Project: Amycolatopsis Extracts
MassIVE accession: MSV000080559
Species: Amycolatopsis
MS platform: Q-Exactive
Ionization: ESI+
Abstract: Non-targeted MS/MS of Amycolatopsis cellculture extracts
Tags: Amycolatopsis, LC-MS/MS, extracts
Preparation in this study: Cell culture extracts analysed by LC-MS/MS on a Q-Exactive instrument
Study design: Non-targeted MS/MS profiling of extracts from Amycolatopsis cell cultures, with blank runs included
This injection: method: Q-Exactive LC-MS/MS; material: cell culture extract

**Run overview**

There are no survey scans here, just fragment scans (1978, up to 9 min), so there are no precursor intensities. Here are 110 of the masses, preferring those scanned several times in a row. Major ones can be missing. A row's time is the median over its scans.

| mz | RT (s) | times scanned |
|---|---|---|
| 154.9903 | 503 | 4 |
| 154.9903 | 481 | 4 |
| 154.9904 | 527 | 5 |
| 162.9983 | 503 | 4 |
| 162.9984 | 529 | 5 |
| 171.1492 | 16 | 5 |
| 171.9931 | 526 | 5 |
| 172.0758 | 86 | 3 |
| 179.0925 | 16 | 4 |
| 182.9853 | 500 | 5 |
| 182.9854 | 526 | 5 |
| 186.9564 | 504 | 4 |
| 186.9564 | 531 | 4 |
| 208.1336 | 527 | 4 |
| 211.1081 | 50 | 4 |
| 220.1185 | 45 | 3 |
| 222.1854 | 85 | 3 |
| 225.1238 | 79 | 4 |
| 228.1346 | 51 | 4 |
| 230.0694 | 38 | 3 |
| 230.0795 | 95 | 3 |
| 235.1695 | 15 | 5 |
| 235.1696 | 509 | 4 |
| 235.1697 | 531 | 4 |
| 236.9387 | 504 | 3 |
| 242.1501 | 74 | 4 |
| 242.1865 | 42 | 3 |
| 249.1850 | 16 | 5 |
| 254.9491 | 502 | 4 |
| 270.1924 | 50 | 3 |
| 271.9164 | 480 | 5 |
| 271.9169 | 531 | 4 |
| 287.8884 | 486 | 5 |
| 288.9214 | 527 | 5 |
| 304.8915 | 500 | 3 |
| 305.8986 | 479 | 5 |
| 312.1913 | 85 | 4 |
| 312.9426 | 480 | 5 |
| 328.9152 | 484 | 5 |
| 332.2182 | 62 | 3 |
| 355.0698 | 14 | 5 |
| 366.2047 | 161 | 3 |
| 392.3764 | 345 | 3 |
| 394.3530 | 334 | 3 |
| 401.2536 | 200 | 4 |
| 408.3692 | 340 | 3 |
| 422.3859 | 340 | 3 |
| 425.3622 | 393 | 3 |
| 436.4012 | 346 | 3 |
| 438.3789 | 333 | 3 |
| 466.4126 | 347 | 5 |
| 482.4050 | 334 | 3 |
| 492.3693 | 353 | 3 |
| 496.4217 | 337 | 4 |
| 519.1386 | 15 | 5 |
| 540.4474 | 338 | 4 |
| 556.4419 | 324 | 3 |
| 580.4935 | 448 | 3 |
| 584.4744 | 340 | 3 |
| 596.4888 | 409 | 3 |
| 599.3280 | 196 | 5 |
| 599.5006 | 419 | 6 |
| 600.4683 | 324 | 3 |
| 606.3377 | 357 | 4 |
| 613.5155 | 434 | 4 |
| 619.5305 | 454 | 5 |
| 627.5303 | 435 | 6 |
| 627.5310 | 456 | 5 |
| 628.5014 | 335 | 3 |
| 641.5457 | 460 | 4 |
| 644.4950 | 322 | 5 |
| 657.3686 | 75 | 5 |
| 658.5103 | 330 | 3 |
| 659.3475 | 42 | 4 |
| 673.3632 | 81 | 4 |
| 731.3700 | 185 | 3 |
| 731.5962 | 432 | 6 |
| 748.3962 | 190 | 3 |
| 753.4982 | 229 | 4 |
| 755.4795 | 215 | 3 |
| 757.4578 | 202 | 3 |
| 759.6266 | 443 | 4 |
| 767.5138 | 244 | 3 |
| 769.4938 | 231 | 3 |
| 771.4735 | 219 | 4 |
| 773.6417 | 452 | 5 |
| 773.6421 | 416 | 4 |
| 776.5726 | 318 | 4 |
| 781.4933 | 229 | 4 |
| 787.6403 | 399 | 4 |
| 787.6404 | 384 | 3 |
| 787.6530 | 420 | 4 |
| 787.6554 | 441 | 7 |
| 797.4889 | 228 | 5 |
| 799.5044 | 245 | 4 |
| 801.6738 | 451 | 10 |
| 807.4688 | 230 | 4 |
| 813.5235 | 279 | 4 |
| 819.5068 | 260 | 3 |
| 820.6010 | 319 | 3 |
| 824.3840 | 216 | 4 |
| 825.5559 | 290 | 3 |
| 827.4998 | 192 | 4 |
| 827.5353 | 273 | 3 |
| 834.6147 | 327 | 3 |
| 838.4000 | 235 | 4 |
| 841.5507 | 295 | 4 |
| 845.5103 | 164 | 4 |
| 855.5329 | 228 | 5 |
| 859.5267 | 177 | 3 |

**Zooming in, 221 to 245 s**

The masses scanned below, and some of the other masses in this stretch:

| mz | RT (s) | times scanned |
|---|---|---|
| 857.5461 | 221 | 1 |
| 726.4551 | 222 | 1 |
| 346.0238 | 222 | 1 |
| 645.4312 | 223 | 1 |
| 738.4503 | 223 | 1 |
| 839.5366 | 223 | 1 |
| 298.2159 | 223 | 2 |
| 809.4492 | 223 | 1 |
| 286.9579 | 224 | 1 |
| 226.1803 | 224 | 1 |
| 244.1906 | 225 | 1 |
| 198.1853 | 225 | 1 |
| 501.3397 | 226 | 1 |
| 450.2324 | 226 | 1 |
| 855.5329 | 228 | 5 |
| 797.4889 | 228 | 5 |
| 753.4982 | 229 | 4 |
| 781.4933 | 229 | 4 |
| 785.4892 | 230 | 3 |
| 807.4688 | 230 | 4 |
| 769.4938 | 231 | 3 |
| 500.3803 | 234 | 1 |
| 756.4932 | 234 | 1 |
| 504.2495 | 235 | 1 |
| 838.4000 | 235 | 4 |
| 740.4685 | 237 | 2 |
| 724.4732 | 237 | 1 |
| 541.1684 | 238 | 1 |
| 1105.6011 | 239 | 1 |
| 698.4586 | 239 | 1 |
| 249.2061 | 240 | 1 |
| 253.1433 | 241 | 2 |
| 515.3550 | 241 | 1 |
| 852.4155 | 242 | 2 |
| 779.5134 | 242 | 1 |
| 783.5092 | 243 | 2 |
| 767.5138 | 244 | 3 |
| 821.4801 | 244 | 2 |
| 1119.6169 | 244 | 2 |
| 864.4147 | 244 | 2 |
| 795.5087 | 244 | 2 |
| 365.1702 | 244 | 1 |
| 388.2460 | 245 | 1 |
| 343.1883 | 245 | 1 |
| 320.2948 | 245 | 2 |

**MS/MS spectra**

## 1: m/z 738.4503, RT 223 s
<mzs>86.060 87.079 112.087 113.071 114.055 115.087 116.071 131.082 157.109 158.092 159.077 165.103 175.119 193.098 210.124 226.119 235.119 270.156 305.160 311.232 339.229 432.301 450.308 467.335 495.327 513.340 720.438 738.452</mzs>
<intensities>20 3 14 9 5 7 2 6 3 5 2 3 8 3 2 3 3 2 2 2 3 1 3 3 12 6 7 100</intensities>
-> Best formula C40H57F2N7O4 as [M+H]+; not identified further.

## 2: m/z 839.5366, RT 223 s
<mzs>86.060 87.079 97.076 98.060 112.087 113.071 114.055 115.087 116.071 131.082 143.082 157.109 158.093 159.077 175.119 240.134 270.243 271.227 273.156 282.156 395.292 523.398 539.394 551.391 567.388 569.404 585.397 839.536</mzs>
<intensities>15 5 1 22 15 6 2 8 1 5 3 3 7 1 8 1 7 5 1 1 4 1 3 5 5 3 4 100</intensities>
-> By mass alone: 131.082 C5H11N2O2+, 115.087 C5H11N2O+, 113.071 C5H9N2O+, 112.087 C5H10N3+, 86.060 C4H8NO+.

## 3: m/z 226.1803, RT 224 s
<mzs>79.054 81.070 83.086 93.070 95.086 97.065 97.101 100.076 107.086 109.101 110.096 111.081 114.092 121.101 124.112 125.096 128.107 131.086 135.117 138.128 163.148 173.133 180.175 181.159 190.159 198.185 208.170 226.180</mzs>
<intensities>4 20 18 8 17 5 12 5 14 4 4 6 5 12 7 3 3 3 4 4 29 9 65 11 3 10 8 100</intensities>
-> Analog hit: Brassylic acid | O=C(O)CCCCCCCCCCCC(=O)O | [M+H-H2O]+ | delta -0.9840 | +HN -O. Ion formula C13H24NO2+. Probably O replaced by NH (such as acid to amide); the site is not known. The link is tentative.

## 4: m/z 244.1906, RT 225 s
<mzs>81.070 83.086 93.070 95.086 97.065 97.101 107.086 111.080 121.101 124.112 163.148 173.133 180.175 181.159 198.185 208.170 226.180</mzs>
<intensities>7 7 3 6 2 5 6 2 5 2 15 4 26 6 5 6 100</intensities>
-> Assigned product ions: 226.180 C13H24NO2+, 180.175 C12H22N+. C13H26NO3+; most likely C13H25NO3 as [M+H]+. No structure assigned. Likely class: Fatty Acyls.
Structure candidates for C13H25NO3 [M+H]+, most likely first:
- 13-amino-13-oxotridecanoic acid, NC(=O)CCCCCCCCCCCC(=O)O (in silico) 0.21
- none of these 0.79

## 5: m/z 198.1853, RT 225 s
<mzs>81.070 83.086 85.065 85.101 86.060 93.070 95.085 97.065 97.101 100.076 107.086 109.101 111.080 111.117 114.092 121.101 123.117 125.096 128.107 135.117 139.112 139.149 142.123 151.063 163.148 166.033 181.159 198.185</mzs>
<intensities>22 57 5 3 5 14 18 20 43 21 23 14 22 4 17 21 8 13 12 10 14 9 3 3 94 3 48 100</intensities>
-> Assigned product ions: 181.159 C12H21O+, 163.148 C12H19+, 83.086 C6H11+. The ion is C12H24NO+.

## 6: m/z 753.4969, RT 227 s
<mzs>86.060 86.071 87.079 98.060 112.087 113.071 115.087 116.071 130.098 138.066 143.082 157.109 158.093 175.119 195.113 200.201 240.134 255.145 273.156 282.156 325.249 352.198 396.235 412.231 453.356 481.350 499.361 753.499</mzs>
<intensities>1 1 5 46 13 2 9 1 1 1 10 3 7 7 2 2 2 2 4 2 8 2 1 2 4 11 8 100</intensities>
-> By mass alone: 143.082 C6H11N2O2+, 115.087 C5H11N2O+, 98.060 C5H8NO+.

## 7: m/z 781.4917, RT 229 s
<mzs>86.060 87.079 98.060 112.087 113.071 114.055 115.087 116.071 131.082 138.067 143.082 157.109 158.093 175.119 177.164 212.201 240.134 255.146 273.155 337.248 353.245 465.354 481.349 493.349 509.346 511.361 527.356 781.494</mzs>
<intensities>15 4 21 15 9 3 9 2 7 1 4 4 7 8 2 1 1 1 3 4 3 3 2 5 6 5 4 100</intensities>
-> Best ion formula, uncertain: C36H65N10O9+. This ion alone may not settle the call.

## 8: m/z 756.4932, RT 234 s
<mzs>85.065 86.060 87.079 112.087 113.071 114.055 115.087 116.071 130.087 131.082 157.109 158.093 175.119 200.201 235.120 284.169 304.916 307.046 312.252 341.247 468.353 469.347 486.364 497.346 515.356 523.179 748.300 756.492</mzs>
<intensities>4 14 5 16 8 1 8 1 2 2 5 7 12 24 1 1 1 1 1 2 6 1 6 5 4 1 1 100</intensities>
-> By mass alone: 131.082 C5H11N2O2+, 130.087 C6H12NO2+, 115.087 C5H11N2O+, 113.071 C5H9N2O+, 86.060 C4H8NO+.

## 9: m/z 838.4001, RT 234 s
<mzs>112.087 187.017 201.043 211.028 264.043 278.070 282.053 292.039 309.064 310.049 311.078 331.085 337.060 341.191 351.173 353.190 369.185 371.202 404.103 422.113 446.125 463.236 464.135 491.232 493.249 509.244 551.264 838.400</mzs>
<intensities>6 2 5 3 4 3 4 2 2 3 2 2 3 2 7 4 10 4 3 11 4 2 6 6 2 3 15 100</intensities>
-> Unknown.

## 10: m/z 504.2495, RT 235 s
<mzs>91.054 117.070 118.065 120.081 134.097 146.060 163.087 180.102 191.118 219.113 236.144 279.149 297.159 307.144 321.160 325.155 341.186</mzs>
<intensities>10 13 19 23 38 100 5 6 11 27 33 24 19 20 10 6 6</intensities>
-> C29H34N3O5+; most likely C29H33N3O5 as [M+H]+. No structure assigned. Likely class: Carboxylic acids and derivatives.

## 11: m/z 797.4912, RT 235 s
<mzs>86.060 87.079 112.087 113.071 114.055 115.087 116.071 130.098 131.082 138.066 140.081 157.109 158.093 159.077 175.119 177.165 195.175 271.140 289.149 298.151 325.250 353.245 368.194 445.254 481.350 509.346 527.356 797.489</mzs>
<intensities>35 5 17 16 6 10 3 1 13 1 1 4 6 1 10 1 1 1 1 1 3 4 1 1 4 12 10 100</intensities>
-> By mass alone: 131.082 C5H11N2O2+, 115.087 C5H11N2O+, 114.055 C5H8NO2+, 113.071 C5H9N2O+, 86.060 C4H8NO+.

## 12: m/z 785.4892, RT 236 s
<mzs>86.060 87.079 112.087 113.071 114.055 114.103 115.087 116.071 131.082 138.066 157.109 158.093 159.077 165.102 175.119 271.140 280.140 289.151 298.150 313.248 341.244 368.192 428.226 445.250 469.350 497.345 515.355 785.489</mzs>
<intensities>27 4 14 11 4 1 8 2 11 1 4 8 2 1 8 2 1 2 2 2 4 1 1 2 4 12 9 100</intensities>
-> Best ion formula, uncertain: C35H65N10O10+.

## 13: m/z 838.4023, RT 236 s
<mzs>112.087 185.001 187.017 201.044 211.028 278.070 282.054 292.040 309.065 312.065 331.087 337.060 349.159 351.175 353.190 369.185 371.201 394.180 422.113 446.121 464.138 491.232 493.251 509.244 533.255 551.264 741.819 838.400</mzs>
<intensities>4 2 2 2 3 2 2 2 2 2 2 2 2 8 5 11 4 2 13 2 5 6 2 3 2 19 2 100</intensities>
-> By mass alone: 112.087 C5H10N3+.

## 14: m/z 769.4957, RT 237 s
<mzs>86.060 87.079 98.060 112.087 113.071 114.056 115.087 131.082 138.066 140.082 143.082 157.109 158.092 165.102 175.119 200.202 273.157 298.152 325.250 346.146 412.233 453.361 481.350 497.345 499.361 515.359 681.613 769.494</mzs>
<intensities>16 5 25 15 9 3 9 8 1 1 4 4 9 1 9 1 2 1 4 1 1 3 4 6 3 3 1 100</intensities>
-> By mass alone: 158.092 C6H12N3O2+, 115.087 C5H11N2O+, 113.071 C5H9N2O+, 98.060 C5H8NO+, 86.060 C4H8NO+.

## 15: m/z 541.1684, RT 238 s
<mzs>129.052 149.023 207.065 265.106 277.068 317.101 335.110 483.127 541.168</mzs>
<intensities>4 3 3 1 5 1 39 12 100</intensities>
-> C26H30NaO11+; most likely C26H30O11 as [M+Na]+. No structure assigned.

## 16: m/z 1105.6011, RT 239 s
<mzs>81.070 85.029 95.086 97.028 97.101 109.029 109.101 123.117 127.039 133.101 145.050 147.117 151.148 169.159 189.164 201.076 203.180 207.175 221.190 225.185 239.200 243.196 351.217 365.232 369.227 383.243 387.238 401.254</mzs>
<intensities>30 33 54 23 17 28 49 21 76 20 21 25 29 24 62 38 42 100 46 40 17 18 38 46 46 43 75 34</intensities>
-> By mass alone: 127.039 C6H7O3+, 109.101 C8H13+, 95.086 C7H11+, 85.029 C4H5O2+, 81.070 C6H9+.

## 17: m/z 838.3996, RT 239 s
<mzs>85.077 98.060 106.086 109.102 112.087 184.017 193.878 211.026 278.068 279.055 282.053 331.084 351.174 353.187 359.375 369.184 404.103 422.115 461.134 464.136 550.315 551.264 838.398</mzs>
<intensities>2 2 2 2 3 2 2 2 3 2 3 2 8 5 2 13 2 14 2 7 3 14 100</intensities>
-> By mass alone: 109.102 C8H13+, 106.086 C4H12NO2+, 85.077 C4H9N2+.

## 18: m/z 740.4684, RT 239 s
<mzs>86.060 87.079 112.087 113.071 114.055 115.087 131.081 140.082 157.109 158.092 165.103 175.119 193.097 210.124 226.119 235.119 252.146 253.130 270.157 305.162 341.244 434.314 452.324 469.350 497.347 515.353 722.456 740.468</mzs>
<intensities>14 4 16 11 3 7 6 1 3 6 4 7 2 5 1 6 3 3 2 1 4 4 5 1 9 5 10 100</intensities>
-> Precursor loses H2O to 722.456. By mass alone: 158.092 C6H12N3O2+, 131.081 C5H11N2O2+, 115.087 C5H11N2O+, 113.071 C5H9N2O+, 86.060 C4H8NO+.

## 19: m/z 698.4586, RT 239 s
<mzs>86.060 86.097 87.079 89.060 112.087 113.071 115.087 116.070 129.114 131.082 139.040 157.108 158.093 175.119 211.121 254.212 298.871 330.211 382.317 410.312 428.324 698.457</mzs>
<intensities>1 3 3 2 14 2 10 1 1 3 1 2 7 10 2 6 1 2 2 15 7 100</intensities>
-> By mass alone: 131.082 C5H11N2O2+, 115.087 C5H11N2O+, 112.087 C5H10N3+, 89.060 C4H9O2+, 86.097 C5H12N+. Often a marker: 86.097 (leucine or isoleucine immonium); isomers are possible.

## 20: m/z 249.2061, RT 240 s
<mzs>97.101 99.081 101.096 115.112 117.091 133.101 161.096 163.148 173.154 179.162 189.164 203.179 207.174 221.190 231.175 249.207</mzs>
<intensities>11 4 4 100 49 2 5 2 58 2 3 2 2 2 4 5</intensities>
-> C13H29O4+; most likely C13H28O4 as [M+H]+. No structure assigned.

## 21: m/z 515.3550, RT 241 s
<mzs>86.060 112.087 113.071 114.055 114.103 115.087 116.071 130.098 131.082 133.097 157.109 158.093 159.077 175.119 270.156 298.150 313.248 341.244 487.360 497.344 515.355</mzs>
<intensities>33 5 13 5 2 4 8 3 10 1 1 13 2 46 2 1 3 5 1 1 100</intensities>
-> Peaks explained: 175.119 C6H15N4O2+, 86.060 C4H8NO+. C24H47N6O6+; most likely C24H46N6O6 as [M+H]+. No structure assigned. Likely class: Carboxylic acids and derivatives.

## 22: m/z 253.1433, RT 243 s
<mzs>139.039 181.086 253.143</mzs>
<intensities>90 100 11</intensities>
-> Fragment formulas: 181.086 C10H13O3+, 139.039 C7H7O3+. Best ion formula, uncertain: C14H21O4+.

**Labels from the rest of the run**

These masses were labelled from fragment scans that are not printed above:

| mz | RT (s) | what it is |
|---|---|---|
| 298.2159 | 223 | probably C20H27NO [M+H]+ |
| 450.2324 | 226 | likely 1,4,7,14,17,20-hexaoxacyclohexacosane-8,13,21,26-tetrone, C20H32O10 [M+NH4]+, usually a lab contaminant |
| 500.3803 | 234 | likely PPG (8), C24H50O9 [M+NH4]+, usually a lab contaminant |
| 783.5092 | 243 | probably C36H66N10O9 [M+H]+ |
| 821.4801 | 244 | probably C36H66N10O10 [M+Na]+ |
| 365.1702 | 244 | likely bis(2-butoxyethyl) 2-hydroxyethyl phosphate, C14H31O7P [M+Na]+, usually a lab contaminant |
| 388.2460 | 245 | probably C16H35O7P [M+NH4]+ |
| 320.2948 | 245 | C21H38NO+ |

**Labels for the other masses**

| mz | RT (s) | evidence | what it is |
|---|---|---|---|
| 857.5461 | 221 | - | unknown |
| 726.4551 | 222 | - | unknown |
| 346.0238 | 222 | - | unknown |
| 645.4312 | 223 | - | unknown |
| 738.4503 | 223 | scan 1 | probably C40H57F2N7O4 [M+H]+ |
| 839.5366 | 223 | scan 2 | unknown |
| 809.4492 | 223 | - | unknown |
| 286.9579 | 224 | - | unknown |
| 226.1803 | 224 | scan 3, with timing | probably [M+H-H2O]+ of the molecule that gives 244.1906 (C13H25NO3) |
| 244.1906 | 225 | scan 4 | probably C13H25NO3 [M+H]+ |
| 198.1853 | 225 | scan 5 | C12H24NO+ |
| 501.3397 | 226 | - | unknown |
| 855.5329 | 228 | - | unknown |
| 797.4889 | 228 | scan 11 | unknown |
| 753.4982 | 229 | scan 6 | unknown |
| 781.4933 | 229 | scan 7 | tentatively C36H65N10O9+ |
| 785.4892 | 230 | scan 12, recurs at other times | tentatively C35H65N10O10+ (perhaps background, or a peak's tail) |
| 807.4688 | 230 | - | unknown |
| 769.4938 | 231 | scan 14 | unknown |
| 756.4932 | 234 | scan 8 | unknown |
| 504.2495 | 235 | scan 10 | probably C29H33N3O5 [M+H]+ |
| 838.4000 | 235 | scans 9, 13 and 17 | unknown |
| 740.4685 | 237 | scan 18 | unknown |
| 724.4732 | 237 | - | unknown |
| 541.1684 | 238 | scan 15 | probably C26H30O11 [M+Na]+ |
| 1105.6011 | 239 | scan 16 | unknown |
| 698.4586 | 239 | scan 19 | unknown |
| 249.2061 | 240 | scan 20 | probably C13H28O4 [M+H]+ |
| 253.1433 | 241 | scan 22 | tentatively C14H21O4+ |
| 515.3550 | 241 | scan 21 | probably C24H46N6O6 [M+H]+ |
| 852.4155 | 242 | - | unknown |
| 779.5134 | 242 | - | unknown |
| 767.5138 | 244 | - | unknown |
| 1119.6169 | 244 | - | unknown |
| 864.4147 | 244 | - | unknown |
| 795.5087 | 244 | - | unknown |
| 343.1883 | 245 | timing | probably [M+H]+ of the molecule that gives 365.1702 (likely bis(2-butoxyethyl) 2-hydroxyethyl phosphate), usually a lab contaminant |

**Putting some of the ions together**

- At 225 s, 2 masses probably come from one molecule, C13H25NO3: 244.1906 [M+H]+ and 226.1803 [M+H-H2O]+.
- At 244 s, 2 masses probably come from one molecule, likely bis(2-butoxyethyl) 2-hydroxyethyl phosphate (C14H31O7P), usually a lab contaminant: 365.1702 [M+Na]+ and 343.1883 [M+H]+.